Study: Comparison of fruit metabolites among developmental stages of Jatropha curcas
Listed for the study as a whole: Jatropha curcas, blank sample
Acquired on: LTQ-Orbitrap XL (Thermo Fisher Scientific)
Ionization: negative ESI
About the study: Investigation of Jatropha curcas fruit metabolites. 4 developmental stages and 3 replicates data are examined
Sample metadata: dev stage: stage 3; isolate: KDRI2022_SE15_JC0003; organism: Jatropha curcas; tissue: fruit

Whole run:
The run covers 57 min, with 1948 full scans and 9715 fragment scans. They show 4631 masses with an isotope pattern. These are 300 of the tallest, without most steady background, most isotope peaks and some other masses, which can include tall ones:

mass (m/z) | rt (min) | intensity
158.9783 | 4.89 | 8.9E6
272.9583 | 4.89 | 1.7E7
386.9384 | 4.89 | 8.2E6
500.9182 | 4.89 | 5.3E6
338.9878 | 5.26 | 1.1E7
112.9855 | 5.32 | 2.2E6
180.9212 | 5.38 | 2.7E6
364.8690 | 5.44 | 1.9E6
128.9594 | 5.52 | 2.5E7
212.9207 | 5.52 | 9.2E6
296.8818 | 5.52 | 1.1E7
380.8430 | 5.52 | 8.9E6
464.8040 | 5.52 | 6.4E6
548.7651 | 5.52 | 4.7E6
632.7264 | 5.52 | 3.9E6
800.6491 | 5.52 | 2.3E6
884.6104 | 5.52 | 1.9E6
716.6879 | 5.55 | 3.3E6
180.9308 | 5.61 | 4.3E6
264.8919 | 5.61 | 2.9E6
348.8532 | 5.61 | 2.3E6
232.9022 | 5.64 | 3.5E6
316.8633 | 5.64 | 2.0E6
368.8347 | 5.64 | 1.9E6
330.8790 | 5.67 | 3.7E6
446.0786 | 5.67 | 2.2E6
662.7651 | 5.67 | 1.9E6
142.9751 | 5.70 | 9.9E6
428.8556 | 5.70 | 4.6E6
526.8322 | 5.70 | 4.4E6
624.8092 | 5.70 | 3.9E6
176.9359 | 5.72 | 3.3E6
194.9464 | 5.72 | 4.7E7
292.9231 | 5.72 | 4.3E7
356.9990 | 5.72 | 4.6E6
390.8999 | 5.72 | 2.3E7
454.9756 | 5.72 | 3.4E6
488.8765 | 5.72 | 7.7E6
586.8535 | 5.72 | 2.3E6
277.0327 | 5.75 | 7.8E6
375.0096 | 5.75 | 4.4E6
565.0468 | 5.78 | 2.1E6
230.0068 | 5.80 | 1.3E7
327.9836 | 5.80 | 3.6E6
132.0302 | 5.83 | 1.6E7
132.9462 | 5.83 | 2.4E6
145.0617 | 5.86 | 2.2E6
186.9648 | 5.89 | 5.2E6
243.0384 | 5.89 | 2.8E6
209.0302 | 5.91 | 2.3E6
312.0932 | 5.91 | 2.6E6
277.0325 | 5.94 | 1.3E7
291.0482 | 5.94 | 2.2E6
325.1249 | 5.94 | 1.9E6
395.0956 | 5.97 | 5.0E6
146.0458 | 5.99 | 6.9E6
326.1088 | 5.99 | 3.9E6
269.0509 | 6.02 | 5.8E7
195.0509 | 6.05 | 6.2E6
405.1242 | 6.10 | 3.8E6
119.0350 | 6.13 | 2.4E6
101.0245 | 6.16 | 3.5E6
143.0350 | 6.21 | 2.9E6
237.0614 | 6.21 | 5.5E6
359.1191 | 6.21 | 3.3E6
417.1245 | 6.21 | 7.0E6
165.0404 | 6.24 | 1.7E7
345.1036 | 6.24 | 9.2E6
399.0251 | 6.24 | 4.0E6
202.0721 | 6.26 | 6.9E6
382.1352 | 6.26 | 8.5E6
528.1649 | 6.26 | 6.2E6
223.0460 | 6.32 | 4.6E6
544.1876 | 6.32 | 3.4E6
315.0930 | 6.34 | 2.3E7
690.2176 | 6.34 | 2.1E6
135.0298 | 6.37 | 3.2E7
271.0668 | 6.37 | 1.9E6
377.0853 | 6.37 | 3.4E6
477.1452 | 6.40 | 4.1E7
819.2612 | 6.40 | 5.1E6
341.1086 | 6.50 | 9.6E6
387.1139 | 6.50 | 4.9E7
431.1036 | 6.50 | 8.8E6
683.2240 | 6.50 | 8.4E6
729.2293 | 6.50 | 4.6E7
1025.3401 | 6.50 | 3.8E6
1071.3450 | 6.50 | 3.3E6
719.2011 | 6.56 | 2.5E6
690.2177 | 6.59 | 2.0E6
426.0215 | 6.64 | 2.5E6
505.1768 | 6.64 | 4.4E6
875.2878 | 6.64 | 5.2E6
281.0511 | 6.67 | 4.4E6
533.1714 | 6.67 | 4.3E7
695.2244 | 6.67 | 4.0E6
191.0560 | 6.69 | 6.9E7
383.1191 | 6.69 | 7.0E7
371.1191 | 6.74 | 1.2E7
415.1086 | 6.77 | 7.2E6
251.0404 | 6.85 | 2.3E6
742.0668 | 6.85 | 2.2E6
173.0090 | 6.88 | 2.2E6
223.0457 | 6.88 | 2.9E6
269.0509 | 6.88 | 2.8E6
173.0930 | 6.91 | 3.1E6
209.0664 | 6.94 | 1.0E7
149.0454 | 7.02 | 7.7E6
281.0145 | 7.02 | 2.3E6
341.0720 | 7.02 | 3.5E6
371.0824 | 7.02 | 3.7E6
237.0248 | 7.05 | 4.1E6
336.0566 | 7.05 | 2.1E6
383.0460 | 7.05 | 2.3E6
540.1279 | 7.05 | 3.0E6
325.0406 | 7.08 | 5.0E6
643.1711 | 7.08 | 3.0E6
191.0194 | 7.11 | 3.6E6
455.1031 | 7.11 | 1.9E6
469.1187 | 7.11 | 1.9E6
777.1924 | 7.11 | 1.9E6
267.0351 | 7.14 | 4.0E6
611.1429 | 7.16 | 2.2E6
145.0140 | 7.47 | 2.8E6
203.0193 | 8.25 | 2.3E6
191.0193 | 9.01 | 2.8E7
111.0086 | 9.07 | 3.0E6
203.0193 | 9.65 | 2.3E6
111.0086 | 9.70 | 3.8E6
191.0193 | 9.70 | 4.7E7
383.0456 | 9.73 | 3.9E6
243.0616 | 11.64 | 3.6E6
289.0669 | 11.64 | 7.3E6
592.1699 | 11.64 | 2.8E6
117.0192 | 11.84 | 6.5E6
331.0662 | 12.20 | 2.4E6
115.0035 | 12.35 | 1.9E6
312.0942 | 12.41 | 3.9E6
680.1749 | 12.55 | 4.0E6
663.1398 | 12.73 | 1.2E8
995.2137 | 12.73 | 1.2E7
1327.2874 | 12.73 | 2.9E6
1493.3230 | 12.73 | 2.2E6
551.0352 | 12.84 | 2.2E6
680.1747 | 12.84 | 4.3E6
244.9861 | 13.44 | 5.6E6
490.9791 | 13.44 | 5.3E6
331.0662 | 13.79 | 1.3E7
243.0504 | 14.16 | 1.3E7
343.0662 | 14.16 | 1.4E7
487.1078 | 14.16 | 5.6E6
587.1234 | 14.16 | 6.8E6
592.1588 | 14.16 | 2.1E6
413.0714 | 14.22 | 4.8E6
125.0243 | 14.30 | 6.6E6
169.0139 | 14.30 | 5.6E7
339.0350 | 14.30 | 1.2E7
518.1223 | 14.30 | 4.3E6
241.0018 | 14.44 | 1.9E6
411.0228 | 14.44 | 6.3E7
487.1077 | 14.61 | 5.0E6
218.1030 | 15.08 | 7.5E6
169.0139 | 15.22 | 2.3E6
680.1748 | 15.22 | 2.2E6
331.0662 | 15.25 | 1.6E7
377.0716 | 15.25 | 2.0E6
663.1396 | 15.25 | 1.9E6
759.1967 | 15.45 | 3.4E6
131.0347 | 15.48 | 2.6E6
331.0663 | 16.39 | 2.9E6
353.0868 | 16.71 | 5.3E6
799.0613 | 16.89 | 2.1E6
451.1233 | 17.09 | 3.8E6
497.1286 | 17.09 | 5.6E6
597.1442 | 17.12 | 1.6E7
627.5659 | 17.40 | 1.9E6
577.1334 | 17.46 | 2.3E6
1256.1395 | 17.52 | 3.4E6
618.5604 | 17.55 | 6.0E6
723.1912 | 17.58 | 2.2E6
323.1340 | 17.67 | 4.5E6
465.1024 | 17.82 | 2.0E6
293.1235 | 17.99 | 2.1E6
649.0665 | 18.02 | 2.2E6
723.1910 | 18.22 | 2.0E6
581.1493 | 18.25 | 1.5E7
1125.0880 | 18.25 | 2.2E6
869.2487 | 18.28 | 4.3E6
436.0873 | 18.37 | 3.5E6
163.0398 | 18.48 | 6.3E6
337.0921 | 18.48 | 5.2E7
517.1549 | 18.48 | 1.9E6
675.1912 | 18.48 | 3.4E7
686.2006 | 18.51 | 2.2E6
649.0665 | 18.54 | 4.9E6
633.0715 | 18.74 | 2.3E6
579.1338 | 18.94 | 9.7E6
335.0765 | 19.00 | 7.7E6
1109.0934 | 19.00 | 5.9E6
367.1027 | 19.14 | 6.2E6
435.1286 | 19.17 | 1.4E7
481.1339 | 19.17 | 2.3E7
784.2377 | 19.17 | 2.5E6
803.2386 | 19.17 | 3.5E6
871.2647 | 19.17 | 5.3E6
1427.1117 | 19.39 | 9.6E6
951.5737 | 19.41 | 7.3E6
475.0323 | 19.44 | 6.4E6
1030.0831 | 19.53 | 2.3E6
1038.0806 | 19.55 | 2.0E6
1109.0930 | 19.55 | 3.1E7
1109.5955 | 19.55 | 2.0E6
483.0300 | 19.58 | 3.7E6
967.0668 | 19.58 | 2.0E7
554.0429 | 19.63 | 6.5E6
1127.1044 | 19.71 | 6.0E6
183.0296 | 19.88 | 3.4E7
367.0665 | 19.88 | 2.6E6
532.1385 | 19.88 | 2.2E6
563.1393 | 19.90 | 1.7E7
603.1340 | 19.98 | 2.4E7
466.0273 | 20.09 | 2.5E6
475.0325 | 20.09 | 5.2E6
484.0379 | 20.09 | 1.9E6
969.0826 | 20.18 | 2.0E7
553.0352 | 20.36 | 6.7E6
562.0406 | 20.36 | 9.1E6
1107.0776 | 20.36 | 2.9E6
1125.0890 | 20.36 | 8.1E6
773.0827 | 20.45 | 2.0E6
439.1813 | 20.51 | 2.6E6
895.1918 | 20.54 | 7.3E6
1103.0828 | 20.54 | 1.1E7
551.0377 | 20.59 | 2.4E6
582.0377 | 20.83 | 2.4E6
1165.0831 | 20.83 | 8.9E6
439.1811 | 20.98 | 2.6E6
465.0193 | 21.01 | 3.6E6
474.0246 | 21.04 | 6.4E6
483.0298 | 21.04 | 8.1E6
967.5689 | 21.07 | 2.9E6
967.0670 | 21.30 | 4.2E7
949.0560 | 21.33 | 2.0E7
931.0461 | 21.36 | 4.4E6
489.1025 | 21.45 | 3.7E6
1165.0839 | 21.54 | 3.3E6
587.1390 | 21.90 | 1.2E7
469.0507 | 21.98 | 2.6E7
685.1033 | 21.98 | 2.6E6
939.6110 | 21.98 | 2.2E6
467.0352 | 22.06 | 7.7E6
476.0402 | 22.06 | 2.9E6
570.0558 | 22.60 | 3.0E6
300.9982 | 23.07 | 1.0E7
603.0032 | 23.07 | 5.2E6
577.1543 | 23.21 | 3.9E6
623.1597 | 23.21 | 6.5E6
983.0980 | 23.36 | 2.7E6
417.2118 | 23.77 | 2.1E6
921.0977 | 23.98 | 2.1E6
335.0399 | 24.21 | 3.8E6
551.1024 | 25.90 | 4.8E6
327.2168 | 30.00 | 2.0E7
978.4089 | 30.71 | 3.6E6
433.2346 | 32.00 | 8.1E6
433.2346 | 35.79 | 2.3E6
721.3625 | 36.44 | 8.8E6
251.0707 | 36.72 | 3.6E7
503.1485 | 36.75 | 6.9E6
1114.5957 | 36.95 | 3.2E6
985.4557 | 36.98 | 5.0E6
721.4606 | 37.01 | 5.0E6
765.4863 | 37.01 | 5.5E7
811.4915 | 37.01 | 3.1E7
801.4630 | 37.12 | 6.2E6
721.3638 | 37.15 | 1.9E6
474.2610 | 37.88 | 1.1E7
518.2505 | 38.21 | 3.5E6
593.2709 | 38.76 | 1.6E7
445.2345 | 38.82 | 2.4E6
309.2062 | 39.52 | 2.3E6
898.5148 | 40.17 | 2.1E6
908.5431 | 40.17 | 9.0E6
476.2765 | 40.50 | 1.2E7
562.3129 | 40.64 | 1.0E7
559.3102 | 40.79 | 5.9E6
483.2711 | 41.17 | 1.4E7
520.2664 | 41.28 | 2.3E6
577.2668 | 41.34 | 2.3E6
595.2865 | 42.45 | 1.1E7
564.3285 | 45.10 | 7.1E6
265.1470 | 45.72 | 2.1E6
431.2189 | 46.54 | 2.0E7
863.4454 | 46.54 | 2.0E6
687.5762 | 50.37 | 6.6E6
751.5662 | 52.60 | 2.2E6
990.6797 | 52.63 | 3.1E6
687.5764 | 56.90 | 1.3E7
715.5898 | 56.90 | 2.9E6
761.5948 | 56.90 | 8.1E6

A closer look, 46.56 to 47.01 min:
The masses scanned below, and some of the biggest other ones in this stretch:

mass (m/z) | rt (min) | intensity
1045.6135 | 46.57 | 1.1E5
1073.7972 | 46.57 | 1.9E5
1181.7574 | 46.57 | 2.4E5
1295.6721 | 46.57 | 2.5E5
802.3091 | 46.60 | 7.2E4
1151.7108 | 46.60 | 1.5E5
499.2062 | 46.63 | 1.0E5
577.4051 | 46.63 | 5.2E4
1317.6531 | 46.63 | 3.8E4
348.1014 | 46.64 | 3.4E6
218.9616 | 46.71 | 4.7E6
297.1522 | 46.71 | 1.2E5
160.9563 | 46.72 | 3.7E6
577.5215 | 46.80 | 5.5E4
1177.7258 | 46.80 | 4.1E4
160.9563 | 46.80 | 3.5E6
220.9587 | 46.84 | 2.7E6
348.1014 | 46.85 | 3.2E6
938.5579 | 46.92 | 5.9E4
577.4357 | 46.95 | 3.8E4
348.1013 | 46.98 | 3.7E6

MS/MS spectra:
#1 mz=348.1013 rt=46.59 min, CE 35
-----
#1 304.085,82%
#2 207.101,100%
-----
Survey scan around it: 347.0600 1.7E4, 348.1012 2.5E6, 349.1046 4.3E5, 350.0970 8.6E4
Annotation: Tentatively Ampicillin, CC1(C)SC2C(NC(=O)C(N)c3ccccc3)C(=O)N2C1C(=O)O or a related isomer (C16H19N3O4S, [M-H]-). This scan alone may not settle the call.

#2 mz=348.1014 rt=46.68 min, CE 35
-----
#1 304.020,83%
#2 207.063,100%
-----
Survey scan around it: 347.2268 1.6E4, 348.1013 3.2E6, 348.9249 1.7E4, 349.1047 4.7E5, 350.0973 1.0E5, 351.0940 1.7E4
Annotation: Tentative composition C16H18N3O4S-. This scan alone may not settle the call. Some main peaks are unassigned, so the spectrum may be mixed.

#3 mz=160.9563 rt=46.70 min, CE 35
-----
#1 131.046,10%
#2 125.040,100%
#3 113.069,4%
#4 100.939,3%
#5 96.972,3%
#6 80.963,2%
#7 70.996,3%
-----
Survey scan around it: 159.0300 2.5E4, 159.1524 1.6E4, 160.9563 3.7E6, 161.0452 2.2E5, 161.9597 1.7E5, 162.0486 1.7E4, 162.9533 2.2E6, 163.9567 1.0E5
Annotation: Tentative composition C6H3Cl2O-. This scan alone may not settle the call. Some main peaks are unassigned, so the spectrum may be mixed.

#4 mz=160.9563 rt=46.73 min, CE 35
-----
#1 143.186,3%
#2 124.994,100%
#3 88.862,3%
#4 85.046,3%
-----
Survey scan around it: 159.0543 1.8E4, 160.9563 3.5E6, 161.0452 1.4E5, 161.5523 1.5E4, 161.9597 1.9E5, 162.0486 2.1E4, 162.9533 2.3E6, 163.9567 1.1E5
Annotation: Tentative composition C6H3Cl2O-. This scan alone may not settle the call. Some main peaks are unassigned, so the spectrum may be mixed.

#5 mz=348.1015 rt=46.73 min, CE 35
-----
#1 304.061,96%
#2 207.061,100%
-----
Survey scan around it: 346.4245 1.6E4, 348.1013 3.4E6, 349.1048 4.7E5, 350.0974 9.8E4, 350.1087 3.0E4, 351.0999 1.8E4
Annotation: Tentatively Ampicillin, CC1(C)SC2C(NC(=O)C(N)c3ccccc3)C(=O)N2C1C(=O)O or a related isomer (C16H19N3O4S, [M-H]-). This scan alone may not settle the call.
Peak assignments:
207.061 C10H11N2OS-

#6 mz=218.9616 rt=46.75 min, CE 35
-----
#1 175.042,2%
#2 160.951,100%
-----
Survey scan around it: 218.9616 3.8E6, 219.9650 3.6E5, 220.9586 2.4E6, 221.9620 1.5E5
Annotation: [M-H]- of C8H6Cl2O3; best candidate, uncertain: 2,4-Dichlorophenoxyacetic acid, O=C(O)COc1ccc(Cl)cc1Cl. Some main peaks are unassigned, so the spectrum may be mixed.

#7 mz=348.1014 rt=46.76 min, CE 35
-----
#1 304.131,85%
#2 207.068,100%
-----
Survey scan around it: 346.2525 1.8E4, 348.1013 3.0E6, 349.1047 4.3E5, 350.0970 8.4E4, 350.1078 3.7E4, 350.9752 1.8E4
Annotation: Tentatively Ampicillin, CC1(C)SC2C(NC(=O)C(N)c3ccccc3)C(=O)N2C1C(=O)O or a related isomer (C16H19N3O4S, [M-H]-). This scan alone may not settle the call.
Peak assignments:
304.131 C15H18N3O4- (CS lost)

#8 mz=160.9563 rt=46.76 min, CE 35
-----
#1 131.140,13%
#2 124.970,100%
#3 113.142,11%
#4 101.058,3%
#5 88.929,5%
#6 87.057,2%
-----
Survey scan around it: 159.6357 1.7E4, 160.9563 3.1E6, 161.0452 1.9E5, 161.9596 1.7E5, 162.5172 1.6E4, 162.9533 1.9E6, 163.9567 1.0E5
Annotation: Tentative composition C6H3Cl2O-. This scan alone may not settle the call. Some main peaks are unassigned, so the spectrum may be mixed.

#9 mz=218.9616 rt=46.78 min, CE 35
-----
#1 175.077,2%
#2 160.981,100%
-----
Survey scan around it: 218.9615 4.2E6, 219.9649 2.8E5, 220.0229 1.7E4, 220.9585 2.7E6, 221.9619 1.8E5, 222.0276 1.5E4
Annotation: Tentative composition C8H5Cl2O3-. Some main peaks are unassigned, so the spectrum may be mixed.

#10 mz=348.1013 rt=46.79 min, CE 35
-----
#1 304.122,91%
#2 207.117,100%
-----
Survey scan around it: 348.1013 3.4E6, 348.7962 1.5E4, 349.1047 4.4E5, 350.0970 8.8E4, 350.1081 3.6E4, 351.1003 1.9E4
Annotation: Tentative composition C16H18N3O4S-. This scan alone may not settle the call. Some main peaks are unassigned, so the spectrum may be mixed.

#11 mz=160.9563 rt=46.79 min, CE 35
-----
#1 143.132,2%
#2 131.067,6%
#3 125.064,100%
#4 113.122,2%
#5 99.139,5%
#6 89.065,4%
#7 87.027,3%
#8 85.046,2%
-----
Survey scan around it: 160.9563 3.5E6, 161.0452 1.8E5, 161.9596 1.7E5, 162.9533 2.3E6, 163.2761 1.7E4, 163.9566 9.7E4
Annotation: Tentative composition C6H3Cl2O-. This scan alone may not settle the call. Some main peaks are unassigned, so the spectrum may be mixed.

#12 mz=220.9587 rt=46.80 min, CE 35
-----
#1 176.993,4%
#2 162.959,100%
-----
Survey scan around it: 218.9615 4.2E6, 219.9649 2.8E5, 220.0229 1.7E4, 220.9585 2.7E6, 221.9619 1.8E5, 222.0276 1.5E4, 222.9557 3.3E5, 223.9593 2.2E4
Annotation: The ion is C8H5Cl2O3-. What was isolated is the M+2 isotope of that ion.

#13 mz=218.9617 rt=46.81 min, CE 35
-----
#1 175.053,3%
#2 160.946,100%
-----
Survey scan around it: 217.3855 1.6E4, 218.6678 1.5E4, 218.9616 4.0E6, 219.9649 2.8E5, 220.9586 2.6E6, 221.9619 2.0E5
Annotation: Tentative composition C8H5Cl2O3-. This scan alone may not settle the call. Some main peaks are unassigned, so the spectrum may be mixed.

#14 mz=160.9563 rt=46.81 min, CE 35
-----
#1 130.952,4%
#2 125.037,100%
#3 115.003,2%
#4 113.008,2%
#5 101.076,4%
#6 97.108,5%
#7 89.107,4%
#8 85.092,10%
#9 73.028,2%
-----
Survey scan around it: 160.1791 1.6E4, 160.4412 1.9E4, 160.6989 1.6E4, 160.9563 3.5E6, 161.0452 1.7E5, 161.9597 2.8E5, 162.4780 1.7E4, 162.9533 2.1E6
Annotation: Tentative composition C6H3Cl2O-. This scan alone may not settle the call. Some main peaks are unassigned, so the spectrum may be mixed.

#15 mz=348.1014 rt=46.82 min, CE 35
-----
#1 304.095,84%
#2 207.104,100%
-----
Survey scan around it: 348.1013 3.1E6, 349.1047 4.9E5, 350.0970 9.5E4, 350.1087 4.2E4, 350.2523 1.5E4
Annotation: Tentatively Ampicillin, CC1(C)SC2C(NC(=O)C(N)c3ccccc3)C(=O)N2C1C(=O)O or a related isomer (C16H19N3O4S, [M-H]-). This scan alone may not settle the call.
Peak assignments:
207.104 C12H15O3-

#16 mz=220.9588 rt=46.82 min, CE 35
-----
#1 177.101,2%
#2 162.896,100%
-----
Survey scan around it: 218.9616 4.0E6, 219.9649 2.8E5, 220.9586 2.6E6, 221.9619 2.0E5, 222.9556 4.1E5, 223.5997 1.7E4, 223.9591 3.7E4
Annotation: Tentative composition C8H5Cl2O3-. What was isolated is the M+2 isotope of that ion.

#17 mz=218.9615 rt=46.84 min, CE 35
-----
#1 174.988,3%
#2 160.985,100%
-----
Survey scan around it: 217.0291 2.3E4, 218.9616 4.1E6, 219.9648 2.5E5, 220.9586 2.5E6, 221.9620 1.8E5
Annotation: Tentative composition C8H5Cl2O3-. This scan alone may not settle the call. Some main peaks are unassigned, so the spectrum may be mixed.

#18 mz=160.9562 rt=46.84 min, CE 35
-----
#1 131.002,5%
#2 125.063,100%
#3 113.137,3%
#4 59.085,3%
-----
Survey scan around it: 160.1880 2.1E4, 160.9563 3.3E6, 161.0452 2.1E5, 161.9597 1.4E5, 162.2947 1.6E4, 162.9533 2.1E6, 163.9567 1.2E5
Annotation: Tentative composition C6H3Cl2O-. This scan alone may not settle the call. Some main peaks are unassigned, so the spectrum may be mixed.

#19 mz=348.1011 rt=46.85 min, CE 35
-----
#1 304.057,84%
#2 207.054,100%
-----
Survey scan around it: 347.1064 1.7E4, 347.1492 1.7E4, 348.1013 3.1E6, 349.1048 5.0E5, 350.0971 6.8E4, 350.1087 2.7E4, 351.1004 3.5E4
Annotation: Tentatively Ampicillin, CC1(C)SC2C(NC(=O)C(N)c3ccccc3)C(=O)N2C1C(=O)O or a related isomer (C16H19N3O4S, [M-H]-). This scan alone may not settle the call.

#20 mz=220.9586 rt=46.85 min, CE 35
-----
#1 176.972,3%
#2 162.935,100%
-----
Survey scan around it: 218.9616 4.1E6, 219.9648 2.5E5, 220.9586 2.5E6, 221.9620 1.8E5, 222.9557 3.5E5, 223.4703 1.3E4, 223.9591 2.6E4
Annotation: [M-H]- of C8H6Cl2O3; best candidate, uncertain: 2,4-Dichlorophenoxyacetic acid, O=C(O)COc1ccc(Cl)cc1Cl. Likely class: Benzene and substituted derivatives. What was isolated is the M+2 isotope of that ion.

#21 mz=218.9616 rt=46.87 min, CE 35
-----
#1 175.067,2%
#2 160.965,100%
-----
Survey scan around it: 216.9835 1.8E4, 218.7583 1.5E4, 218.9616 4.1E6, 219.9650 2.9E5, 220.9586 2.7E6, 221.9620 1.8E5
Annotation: The ion is C8H5Cl2O3-. This scan alone may not settle the call. Some main peaks are unassigned, so the spectrum may be mixed.

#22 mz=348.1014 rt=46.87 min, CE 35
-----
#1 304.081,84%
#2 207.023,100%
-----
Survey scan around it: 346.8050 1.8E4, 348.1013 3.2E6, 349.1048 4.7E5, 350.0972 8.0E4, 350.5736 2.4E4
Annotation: Tentatively Ampicillin, CC1(C)SC2C(NC(=O)C(N)c3ccccc3)C(=O)N2C1C(=O)O or a related isomer (C16H19N3O4S, [M-H]-). This scan alone may not settle the call.
Peak assignments:
207.023 C9H7N2O2S-

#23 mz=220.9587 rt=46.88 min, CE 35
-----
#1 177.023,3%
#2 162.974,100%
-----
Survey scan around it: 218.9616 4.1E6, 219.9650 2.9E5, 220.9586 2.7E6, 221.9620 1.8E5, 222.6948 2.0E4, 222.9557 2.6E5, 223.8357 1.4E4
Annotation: [M-H]- of C8H6Cl2O3; best candidate, uncertain: 2,4-Dichlorophenoxyacetic acid, O=C(O)COc1ccc(Cl)cc1Cl. What was isolated is the M+2 isotope of that ion.

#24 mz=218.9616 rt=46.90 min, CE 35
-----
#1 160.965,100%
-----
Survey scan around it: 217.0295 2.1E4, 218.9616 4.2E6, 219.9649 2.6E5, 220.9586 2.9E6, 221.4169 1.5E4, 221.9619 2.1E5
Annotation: Tentative composition C8H5Cl2O3-. Some main peaks are unassigned, so the spectrum may be mixed.

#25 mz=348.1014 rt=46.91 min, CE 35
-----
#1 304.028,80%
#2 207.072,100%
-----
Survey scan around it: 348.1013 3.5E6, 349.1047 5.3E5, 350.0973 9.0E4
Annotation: Tentatively Ampicillin, CC1(C)SC2C(NC(=O)C(N)c3ccccc3)C(=O)N2C1C(=O)O or a related isomer (C16H19N3O4S, [M-H]-). This scan alone may not settle the call.

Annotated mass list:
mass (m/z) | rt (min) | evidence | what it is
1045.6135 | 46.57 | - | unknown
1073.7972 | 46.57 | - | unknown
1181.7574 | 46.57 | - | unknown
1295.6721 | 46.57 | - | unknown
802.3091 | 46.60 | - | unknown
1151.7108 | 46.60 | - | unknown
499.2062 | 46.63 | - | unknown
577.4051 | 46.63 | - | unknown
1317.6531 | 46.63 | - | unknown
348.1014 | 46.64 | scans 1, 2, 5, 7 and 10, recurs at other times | tentatively Ampicillin or an isomer, C16H19N3O4S [M-H]- (perhaps background, or a peak's tail)
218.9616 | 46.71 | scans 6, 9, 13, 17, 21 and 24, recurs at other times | tentatively 2,4-Dichlorophenoxyacetic acid, C8H6Cl2O3 [M-H]- (the spectrum may be mixed) (perhaps background, or a peak's tail)
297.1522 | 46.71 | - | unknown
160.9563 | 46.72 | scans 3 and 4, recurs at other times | tentatively C6H3Cl2O- (the spectrum may be mixed) (perhaps background, or a peak's tail)
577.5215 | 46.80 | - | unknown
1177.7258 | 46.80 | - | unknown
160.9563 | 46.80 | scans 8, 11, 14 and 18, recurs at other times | tentatively C6H3Cl2O- (the spectrum may be mixed) (perhaps background, or a peak's tail)
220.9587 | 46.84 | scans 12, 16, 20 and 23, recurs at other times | perhaps an isotope peak of C8H5Cl2O3- (perhaps background, or a peak's tail)
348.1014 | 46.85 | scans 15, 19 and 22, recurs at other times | tentatively Ampicillin or an isomer, C16H19N3O4S [M-H]- (perhaps background, or a peak's tail)
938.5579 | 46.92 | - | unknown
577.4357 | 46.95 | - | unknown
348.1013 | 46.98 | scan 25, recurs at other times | tentatively Ampicillin or an isomer, C16H19N3O4S [M-H]- (perhaps background, or a peak's tail)